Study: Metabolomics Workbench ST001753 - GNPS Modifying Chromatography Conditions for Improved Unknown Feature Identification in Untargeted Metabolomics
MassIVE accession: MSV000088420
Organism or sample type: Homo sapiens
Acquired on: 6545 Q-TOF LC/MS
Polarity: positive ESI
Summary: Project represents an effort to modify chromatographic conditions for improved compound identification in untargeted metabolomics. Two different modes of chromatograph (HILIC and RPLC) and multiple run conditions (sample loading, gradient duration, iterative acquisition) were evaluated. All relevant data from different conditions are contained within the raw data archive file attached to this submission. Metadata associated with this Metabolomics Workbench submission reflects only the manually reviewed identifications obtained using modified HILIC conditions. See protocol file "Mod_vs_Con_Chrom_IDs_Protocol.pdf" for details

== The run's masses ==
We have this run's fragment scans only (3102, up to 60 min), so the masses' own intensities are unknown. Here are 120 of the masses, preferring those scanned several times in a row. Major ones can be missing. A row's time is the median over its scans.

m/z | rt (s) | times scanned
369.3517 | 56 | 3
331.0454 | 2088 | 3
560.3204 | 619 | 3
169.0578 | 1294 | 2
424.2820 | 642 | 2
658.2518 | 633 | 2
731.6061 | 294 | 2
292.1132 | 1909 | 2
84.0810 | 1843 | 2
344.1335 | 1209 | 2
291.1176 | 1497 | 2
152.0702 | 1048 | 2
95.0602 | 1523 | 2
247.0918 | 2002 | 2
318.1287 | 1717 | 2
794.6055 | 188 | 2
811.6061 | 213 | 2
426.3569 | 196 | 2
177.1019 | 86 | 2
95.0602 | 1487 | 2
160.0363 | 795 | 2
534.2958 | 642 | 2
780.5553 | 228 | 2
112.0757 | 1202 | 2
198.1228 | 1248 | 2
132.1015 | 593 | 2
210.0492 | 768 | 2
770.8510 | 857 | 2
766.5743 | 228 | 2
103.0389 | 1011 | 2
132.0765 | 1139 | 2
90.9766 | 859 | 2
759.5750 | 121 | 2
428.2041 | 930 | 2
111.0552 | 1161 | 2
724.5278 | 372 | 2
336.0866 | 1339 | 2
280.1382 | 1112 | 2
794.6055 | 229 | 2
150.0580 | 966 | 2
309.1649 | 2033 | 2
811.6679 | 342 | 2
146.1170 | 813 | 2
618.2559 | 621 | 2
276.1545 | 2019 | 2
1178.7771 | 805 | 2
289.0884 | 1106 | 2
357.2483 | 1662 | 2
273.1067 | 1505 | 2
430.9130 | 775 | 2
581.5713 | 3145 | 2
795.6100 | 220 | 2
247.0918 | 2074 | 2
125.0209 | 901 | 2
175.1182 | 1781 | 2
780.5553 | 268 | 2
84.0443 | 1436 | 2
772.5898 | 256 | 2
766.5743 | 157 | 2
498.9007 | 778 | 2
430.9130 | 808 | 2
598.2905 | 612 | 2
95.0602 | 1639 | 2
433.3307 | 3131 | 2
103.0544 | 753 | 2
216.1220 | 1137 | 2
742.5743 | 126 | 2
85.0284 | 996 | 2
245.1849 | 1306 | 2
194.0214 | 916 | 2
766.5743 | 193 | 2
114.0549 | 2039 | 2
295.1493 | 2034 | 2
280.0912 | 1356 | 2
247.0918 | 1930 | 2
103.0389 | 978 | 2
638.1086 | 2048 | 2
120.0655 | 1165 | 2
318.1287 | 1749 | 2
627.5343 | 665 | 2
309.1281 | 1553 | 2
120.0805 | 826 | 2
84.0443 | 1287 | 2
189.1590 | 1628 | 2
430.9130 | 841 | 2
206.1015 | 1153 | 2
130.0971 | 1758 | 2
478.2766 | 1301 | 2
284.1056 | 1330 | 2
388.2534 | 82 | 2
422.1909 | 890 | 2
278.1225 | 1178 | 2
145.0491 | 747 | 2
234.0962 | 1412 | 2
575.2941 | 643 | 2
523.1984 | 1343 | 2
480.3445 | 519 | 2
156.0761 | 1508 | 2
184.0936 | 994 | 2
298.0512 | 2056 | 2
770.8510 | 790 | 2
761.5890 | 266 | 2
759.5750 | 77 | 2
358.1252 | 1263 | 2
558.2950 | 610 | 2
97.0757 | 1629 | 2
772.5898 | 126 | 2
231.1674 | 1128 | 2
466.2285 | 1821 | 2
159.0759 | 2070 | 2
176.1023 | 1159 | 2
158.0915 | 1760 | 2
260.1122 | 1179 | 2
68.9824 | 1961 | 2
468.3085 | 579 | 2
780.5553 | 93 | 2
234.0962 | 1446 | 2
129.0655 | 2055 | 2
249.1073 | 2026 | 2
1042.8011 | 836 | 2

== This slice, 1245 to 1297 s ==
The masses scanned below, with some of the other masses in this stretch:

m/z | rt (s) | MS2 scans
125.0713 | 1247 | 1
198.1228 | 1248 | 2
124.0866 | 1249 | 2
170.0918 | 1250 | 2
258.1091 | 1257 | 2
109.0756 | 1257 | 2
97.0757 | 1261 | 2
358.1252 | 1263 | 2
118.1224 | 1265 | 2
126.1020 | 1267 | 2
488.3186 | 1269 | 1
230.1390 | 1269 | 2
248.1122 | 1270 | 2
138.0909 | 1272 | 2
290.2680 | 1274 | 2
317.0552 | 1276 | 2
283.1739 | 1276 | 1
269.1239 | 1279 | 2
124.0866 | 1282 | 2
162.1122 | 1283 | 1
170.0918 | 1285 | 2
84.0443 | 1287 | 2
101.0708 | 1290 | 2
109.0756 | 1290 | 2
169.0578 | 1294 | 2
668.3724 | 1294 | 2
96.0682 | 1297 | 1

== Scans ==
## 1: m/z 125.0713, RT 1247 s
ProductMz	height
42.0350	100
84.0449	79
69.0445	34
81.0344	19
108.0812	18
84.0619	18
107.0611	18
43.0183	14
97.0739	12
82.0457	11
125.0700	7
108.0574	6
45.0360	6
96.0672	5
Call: The ion is C6H9N2O+. (p = 0.91).
Peaks:
  42.0350: C2H4N+
  43.0183: C2H3O+
  69.0445: C3H5N2+
  81.0344: C5H5O+
  84.0449: C4H6NO+
  107.0611: C6H7N2+
  125.0700: precursor

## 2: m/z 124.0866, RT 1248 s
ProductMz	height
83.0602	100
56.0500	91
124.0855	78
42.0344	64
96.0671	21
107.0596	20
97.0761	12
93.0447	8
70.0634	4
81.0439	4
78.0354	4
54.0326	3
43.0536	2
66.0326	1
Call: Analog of 2,3,5-Trimethylpyrazine (Cc1cnc(C)c(C)n1); mass difference +0.9952, +N -CH. That gives C6H9N3 ([M+H]+). The link is tentative.
Peaks:
  42.0344: C2H4N+
  54.0326: C3H4N+
  56.0500: C3H6N+
  66.0326: C4H4N+
  81.0439: C4H5N2+
  83.0602: C4H7N2+
  97.0761: C5H9N2+
  107.0596: C6H7N2+
  124.0855: precursor

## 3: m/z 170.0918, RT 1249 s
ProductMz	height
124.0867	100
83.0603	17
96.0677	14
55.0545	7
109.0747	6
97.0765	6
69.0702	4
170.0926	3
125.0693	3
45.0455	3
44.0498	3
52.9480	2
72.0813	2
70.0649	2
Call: 1-Methyl-L-histidine, Cn1cnc(CC(N)C(=O)O)c1 or a close isomer (C7H11N3O2, [M+H]+). (p = 0.93).
Chance of each structure for C7H11N3O2 [M+H]+:
  1-Methyl-L-histidine, Cn1cnc(CC(N)C(=O)O)c1 0.43
  not listed 0.57
Peaks:
  55.0545: C4H7+
  83.0603: C4H7N2+
  97.0765: C5H9N2+
  109.0747: C6H9N2+
  124.0867: C6H10N3+
  170.0926: precursor

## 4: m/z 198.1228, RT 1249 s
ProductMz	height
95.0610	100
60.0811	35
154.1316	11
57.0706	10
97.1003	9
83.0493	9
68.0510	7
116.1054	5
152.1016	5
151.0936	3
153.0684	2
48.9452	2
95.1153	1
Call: Tentatively Hercynine, C[N+](C)(C)C(Cc1cnc[nH]1)C(=O)[O-] (C9H15N3O2, [M+H]+). (p = 0.69).
Chance of each structure for C9H15N3O2 [M+H]+:
  Hercynine, C[N+](C)(C)C(Cc1cnc[nH]1)C(=O)[O-] 0.69
  not listed 0.31
Peaks:
  57.0706: C4H9+
  60.0811: C3H10N+
  83.0493: C5H7O+
  95.0610: C5H7N2+
  97.1003: C7H13+

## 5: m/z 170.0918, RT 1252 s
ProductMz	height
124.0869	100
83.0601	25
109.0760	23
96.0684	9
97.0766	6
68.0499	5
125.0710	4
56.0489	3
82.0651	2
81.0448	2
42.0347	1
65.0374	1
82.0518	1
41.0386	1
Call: 1-Methyl-L-histidine, Cn1cnc(CC(N)C(=O)O)c1 or a close isomer (C7H11N3O2, [M+H]+). (p = 0.96). Likely class: Carboxylic acids and derivatives.
Chance of each structure for C7H11N3O2 [M+H]+:
  1-Methyl-L-histidine, Cn1cnc(CC(N)C(=O)O)c1 0.44
  not listed 0.56
Peaks:
  68.0499: C4H6N+
  83.0601: C4H7N2+
  97.0766: C5H9N2+
  109.0760: C6H9N2+
  124.0869: C6H10N3+
  125.0710: C6H9N2O+

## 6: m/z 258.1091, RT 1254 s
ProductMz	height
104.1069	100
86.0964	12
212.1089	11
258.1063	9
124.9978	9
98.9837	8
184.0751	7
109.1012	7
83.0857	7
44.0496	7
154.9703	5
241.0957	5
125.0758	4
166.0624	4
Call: Formula C8H20NO6P, ion [M+H]+. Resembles Glycero-3-phosphocholine (C[N+](C)(C)CCOP(=O)([O-])OCC(O)CO) but not peak for peak; possibly an isomer.
Peaks:
  86.0964: C5H12N+
  98.9837: H4O4P+
  104.1069: C5H14NO+
  166.0624: C5H13NO3P+

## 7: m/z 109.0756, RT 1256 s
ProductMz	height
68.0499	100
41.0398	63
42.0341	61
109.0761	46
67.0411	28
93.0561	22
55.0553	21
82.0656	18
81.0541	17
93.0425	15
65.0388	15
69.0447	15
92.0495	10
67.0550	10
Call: The ion is C6H9N2+. (p = 1.00).
Peaks:
  41.0398: C3H5+
  42.0341: C2H4N+
  55.0553: C4H7+
  65.0388: C5H5+
  67.0550: C5H7+
  68.0499: C4H6N+
  69.0447: C3H5N2+
  82.0656: C5H8N+
  92.0495: C6H6N+
  109.0761: precursor

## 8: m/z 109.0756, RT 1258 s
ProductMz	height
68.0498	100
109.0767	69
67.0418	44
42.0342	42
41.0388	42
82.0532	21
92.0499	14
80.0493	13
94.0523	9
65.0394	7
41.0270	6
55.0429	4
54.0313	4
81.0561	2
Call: The ion is C6H9N2+. (p = 1.00).
Peaks:
  41.0388: C3H5+
  42.0342: C2H4N+
  65.0394: C5H5+
  68.0498: C4H6N+
  80.0493: C5H6N+
  92.0499: C6H6N+
  109.0767: precursor

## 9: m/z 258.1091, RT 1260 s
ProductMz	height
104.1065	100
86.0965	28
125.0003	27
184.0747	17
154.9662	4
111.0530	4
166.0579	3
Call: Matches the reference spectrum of Glycero-3-phosphocholine. Formula C8H20NO6P, ion [M+H]+, structure C[N+](C)(C)CCOP(=O)([O-])OCC(O)CO.
Peaks:
  86.0965: C5H12N+
  104.1065: C5H14NO+
  125.0003: C2H6O4P+
  184.0747: C5H15NO4P+

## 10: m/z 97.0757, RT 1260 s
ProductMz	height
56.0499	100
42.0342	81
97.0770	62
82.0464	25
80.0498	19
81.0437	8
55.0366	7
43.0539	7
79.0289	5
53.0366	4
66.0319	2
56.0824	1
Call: The ion is C5H9N2+. (p = 0.99).
Peaks:
  42.0342: C2H4N+
  43.0539: C3H7+
  56.0499: C3H6N+
  80.0498: C5H6N+
  81.0437: C4H5N2+
  97.0770: precursor

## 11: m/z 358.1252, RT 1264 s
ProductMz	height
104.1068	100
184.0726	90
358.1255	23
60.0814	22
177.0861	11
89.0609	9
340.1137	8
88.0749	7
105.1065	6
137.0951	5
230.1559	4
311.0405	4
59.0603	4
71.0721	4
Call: A weak lead: LPC 4:1;O2, C12H24NO9P, [M+H]+. (p = 0.54).
Peaks:
  60.0814: C3H10N+
  88.0749: C4H10NO+
  89.0609: C4H9O2+
  104.1068: C5H14NO+
  137.0951: C9H13O+
  184.0726: C5H15NO4P+
  340.1137: C12H23NO8P+
  358.1255: precursor

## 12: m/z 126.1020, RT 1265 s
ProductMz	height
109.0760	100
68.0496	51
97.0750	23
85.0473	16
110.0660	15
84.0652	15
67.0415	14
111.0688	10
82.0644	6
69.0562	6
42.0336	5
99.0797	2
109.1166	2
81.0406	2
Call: Ion C6H12N3+, likely [M+H]+ of C6H11N3; structure open. (p = 0.95). Likely class: Organonitrogen compounds.
Peaks:
  42.0336: C2H4N+
  68.0496: C4H6N+
  82.0644: C5H8N+
  97.0750: C5H9N2+
  109.0760: C6H9N2+

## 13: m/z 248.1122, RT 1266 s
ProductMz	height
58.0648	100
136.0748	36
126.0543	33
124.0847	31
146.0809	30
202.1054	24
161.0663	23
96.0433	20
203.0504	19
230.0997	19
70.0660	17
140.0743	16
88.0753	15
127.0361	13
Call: Ion formula probably C10H18NO6+. (p = 0.59).
Peaks:
  58.0648: C3H8N+
  70.0660: C4H8N+
  88.0753: C4H10NO+
  96.0433: C5H6NO+
  126.0543: C6H8NO2+
  136.0748: C8H10NO+
  146.0809: C6H12NO3+
  202.1054: C9H16NO4+

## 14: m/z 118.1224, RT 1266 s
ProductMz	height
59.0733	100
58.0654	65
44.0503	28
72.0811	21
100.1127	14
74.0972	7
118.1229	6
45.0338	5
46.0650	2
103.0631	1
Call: [M+H]+ of C6H15NO, probably N,N-Diethylethanolamine, CCN(CC)CCO. (p = 0.80). Likely class: Organonitrogen compounds.
Chance of each structure for C6H15NO [M+H]+:
  N,N-Diethylethanolamine, CCN(CC)CCO 0.80
  not listed 0.20
Peaks:
  44.0503: C2H6N+
  45.0338: C2H5O+
  58.0654: C3H8N+
  72.0811: C4H10N+
  74.0972: C4H12N+
  100.1127: C6H14N+
  118.1229: precursor

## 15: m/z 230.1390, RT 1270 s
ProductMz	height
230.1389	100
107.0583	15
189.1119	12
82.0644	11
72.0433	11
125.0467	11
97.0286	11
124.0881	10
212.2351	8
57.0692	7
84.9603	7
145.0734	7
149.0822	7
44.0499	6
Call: The ion is C12H16N5+. (p = 0.90). Likely class: Diazines. A better scan would help confirm this.
Peaks:
  44.0499: C2H6N+
  57.0692: C4H9+
  82.0644: C5H8N+
  124.0881: C6H10N3+
  149.0822: C7H9N4+
  189.1119: C10H13N4+
  230.1389: precursor

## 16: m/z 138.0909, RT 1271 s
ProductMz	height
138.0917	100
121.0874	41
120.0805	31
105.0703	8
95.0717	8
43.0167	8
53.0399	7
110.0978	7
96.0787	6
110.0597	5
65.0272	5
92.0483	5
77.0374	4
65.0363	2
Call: Ion C8H12NO+, likely [M+H]+ of C8H11NO; structure open. (p = 0.71).
Chance of each structure:
  2,4,6-Trimethylpyridine 1-oxide, Cc1cc(C)[n+]([O-])c(C)c1 as [M+H]+ 0.25
  1-hydroxy-2,4,5-trimethylpyridin-1-ium, Cc1cc(C)[n+](O)cc1C as [M]+ 0.13
  1-hydroxy-2,3,6-trimethylpyridin-1-ium, Cc1ccc(C)[n+](O)c1C as [M]+ 0.09
  1-hydroxy-2,3,4-trimethylpyridin-1-ium, Cc1cc[n+](O)c(C)c1C as [M]+ 0.07
  2,3,5-trimethyl-1-oxidopyridin-1-ium, Cc1cc(C)c(C)[n+]([O-])c1 as [M+H]+ 0.04
  not listed 0.42
Peaks:
  43.0167: C2H3O+
  53.0399: C4H5+
  77.0374: C6H5+
  92.0483: C6H6N+
  110.0597: C6H8NO+
  110.0978: C7H12N+
  120.0805: C8H10N+
  138.0917: precursor

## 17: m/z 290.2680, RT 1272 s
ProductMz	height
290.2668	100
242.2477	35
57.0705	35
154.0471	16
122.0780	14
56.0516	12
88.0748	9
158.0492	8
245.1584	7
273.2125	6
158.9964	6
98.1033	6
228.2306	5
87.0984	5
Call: [M+H]+ of C16H35NO3; a weak lead is N,N-bis(2-hydroxyethyl)dodecan-1-amine oxide, CCCCCCCCCCCC[N+]([O-])(CCO)CCO or something close to it. A better scan would help confirm this. (p = 0.60).
Peaks:
  57.0705: C4H9+
  88.0748: C4H10NO+
  228.2306: C14H30NO+
  242.2477: C15H32NO+
  290.2668: precursor

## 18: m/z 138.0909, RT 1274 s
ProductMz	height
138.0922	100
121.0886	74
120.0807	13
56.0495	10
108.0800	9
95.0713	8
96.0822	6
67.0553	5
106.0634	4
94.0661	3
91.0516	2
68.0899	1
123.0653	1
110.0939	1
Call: Ion C8H12NO+, likely [M+H]+ of C8H11NO; structure open. (p = 0.87).
Peaks:
  56.0495: C3H6N+
  67.0553: C5H7+
  96.0822: C6H10N+
  108.0800: C7H10N+
  120.0807: C8H10N+
  138.0922: precursor

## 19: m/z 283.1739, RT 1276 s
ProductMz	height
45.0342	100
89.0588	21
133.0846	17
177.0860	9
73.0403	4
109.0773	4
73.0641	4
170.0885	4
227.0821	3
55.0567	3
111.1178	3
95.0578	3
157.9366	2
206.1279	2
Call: C12H26O7, seen as [M+H]+; assigned to Hexaethylene glycol, OCCOCCOCCOCCOCCOCCO. (p = 0.94).
Chance of each structure for C12H26O7 [M+H]+:
  Hexaethylene glycol, OCCOCCOCCOCCOCCOCCO 0.94
  not listed 0.06
Peaks:
  45.0342: C2H5O+
  89.0588: C4H9O2+
  133.0846: C6H13O3+

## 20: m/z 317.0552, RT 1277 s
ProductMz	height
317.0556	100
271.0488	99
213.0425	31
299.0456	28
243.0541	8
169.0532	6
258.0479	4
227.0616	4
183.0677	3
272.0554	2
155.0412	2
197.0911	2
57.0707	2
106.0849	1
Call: Neutral losses: H2O to 299.0456, CH2O2 to 271.0488. Formula candidates: C10H13N4O6S+, score 0.54; C12H14ClN2O6+, score 0.09. Top candidate: [M+H]+ of C10H12N4O6S. Under C10H13N4O6S+: peaks explained: 299.0456 C10H11N4O5S+, 271.0488 C9H11N4O4S+, 243.0541 C8H11N4O3S+.

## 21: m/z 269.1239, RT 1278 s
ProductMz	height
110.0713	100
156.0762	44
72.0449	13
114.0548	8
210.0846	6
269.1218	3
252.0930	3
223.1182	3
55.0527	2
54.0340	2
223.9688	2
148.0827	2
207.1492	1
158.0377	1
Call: [M+H]+, C11H16N4O4, CC(=O)NCCC(=O)NC(Cc1cnc[nH]1)C(=O)O, N-Acetyl-L-carnosine [level 2].
Peaks:
  72.0449: C3H6NO+
  110.0713: C5H8N3+ histidine immonium
  114.0548: C5H8NO2+
  156.0762: C6H10N3O2+
  223.1182: C10H15N4O2+
  269.1218: precursor

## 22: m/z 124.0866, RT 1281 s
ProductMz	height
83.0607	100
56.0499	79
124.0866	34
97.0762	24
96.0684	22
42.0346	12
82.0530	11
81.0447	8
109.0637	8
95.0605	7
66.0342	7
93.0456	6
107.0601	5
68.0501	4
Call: The ion is C6H10N3+. May be an in-source fragment. (p = 1.00).
Peaks:
  42.0346: C2H4N+
  56.0499: C3H6N+
  66.0342: C4H4N+
  81.0447: C4H5N2+
  83.0607: C4H7N2+
  93.0456: C5H5N2+
  95.0605: C5H7N2+
  97.0762: C5H9N2+
  107.0601: C6H7N2+
  124.0866: precursor

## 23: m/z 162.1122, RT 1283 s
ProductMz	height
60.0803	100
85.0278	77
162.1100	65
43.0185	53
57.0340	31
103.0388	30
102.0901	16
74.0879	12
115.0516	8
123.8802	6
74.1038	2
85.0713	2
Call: C7H16NO3, seen as [M]+. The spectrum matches Carnitine, C[N+](C)(C)CC(O)CC(=O)O (MSI level 2).
Peaks:
  43.0185: C2H3O+
  57.0340: C3H5O+
  60.0803: C3H10N+ protonated trimethylamine
  85.0278: C4H5O2+ acylcarnitine marker
  102.0901: C5H12NO+
  103.0388: C4H7O3+

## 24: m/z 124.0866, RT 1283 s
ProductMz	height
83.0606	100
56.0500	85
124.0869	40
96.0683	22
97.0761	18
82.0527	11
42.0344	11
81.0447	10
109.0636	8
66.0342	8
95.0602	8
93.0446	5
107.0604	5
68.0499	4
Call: The ion is C6H10N3+. May be an in-source fragment. (p = 1.00).
Peaks:
  42.0344: C2H4N+
  56.0500: C3H6N+
  66.0342: C4H4N+
  68.0499: C4H6N+
  81.0447: C4H5N2+
  83.0606: C4H7N2+
  93.0446: C5H5N2+
  95.0602: C5H7N2+
  97.0761: C5H9N2+
  107.0604: C6H7N2+
  124.0869: precursor

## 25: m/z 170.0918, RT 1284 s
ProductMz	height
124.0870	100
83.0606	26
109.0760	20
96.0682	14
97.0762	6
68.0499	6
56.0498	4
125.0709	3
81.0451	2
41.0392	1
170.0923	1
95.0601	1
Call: Tentatively 1-Methyl-L-histidine, Cn1cnc(CC(N)C(=O)O)c1 (C7H11N3O2, [M+H]+). (p = 0.50). Likely class: Carboxylic acids and derivatives.
Chance of each structure for C7H11N3O2 [M+H]+:
  1-Methyl-L-histidine, Cn1cnc(CC(N)C(=O)O)c1 0.50
  not listed 0.50
Peaks:
  56.0498: C3H6N+
  68.0499: C4H6N+
  83.0606: C4H7N2+
  97.0762: C5H9N2+
  109.0760: C6H9N2+
  124.0870: C6H10N3+
  170.0923: precursor

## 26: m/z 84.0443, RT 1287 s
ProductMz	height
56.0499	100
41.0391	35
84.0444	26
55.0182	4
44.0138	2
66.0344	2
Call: Ion formula probably C4H6NO+. (p = 0.78).
Peaks:
  41.0391: C3H5+
  56.0499: C3H6N+
  84.0444: precursor

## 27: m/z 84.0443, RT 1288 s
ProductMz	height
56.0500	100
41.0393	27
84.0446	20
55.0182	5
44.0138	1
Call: Ion C4H6NO+, likely [M+H]+ of C4H5NO; structure open. (p = 0.78).
Chance of each structure for C4H5NO [M+H]+:
  1H-pyrrol-2-ol, Oc1ccc[nH]1 0.04
  3-methylideneazetidin-2-one, C=C1CNC1=O 0.04
  allyl isocyanate, C=CCN=C=O 0.04
  not listed 0.88
Peaks:
  41.0393: C3H5+
  55.0182: C3H3O+
  56.0500: C3H6N+
  84.0446: precursor

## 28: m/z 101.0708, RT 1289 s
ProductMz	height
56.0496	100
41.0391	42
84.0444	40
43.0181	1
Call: Comes out with scan 27, and together they fit one molecule, C4H5NO, as [M+H]+ there and [M+NH4]+ here. The ion is then C4H9N2O+.
Peaks:
  41.0391: C3H5+
  56.0496: C3H6N+
  84.0444: C4H6NO+

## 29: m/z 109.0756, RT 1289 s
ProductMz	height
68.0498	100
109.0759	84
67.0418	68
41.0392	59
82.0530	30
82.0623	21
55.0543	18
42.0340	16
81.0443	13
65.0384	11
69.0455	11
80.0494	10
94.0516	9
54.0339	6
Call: The ion is C6H9N2+. (p = 1.00).
Peaks:
  41.0392: C3H5+
  42.0340: C2H4N+
  54.0339: C3H4N+
  55.0543: C4H7+
  65.0384: C5H5+
  68.0498: C4H6N+
  80.0494: C5H6N+
  81.0443: C4H5N2+
  109.0759: precursor

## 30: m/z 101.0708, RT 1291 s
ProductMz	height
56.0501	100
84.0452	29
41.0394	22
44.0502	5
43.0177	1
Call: Appears at about the same time as scan 27, and together they fit one molecule, C4H5NO, as [M+H]+ there and [M+NH4]+ here. So this ion is probably C4H9N2O+.
Peaks:
  41.0394: C3H5+
  44.0502: C2H6N+
  56.0501: C3H6N+
  84.0452: C4H6NO+

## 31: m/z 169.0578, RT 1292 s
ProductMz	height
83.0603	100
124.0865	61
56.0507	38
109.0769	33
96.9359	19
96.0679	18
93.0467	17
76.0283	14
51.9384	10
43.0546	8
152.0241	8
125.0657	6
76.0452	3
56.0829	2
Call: The ion is C5H10N2NaO3+. Another ion of the same compound would help confirm this. (p = 0.93).
Peaks:
  43.0546: C3H7+
  56.0507: C3H6N+
  83.0603: C4H7N2+

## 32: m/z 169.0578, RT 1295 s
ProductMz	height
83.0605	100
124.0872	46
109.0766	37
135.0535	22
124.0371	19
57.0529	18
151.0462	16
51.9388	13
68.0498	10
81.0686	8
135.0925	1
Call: The ion is C5H10N2NaO3+. Another ion of the same compound would help confirm this.

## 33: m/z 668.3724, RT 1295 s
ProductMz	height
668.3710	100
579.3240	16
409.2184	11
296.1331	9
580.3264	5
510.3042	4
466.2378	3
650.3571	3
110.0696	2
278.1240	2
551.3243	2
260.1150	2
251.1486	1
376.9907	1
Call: Ion C29H50N9O9+, likely [M+H]+ of C29H49N9O9; structure open. (p = 0.86).
Peaks:
  579.3240: C26H43N8O7+
  650.3571: C29H48N9O8+
  668.3710: precursor

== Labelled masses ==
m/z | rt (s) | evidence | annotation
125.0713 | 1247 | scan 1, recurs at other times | C6H9N2O+ (perhaps background, or a peak's tail)
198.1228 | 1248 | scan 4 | tentatively Hercynine, C9H15N3O2 [M+H]+
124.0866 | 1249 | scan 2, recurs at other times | probably C6H9N3 [M+H]+ (perhaps background, or a peak's tail)
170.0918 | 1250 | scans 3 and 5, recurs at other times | 1-Methyl-L-histidine or an isomer, C7H11N3O2 [M+H]+ (perhaps background, or a peak's tail)
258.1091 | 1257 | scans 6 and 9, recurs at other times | putatively Glycero-3-phosphocholine, C8H20NO6P [M+H]+ (perhaps background, or a peak's tail)
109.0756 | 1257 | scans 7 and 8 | C6H9N2+
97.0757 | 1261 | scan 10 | C5H9N2+
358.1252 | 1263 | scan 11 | tentatively LPC 4:1;O2, C12H24NO9P [M+H]+
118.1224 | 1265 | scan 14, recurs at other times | likely N,N-Diethylethanolamine, C6H15NO [M+H]+, usually a lab contaminant (perhaps background, or a peak's tail)
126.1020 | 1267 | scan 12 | probably C6H11N3 [M+H]+
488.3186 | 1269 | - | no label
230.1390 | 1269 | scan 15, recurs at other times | probably C12H16N5+ (perhaps background, or a peak's tail)
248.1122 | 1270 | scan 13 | tentatively C10H18NO6+
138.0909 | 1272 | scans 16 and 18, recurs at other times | probably C8H11NO [M+H]+ (perhaps background, or a peak's tail)
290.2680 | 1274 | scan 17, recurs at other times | tentatively N,N-bis(2-hydroxyethyl)dodecan-1-amine oxide or an isomer, C16H35NO3 [M+H]+, usually a lab contaminant (perhaps background, or a peak's tail)
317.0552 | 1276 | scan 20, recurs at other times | no label (perhaps background, or a peak's tail)
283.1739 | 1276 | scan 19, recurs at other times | Hexaethylene glycol, C12H26O7 [M+H]+, usually a lab contaminant (perhaps background, or a peak's tail)
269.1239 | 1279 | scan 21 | putatively N-Acetyl-L-carnosine, C11H16N4O4 [M+H]+
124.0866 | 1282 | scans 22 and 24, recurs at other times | C6H10N3+ (perhaps background, or a peak's tail)
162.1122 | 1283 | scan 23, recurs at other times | putatively Carnitine, C7H16NO3 [M]+ (perhaps background, or a peak's tail)
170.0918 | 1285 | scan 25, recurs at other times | tentatively 1-Methyl-L-histidine, C7H11N3O2 [M+H]+ (perhaps background, or a peak's tail)
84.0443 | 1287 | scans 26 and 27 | probably C4H5NO [M+H]+
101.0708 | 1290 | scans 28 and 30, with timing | probably [M+NH4]+ of the molecule that gives 84.0443 (C4H5NO)
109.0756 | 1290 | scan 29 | C6H9N2+
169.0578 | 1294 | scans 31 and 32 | probably C5H10N2NaO3+
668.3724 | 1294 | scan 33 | probably C29H49N9O9 [M+H]+
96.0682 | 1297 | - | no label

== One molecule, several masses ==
- At 1287 s, 2 masses probably come from one molecule, C4H5NO: 84.0443 [M+H]+ and 101.0708 [M+NH4]+.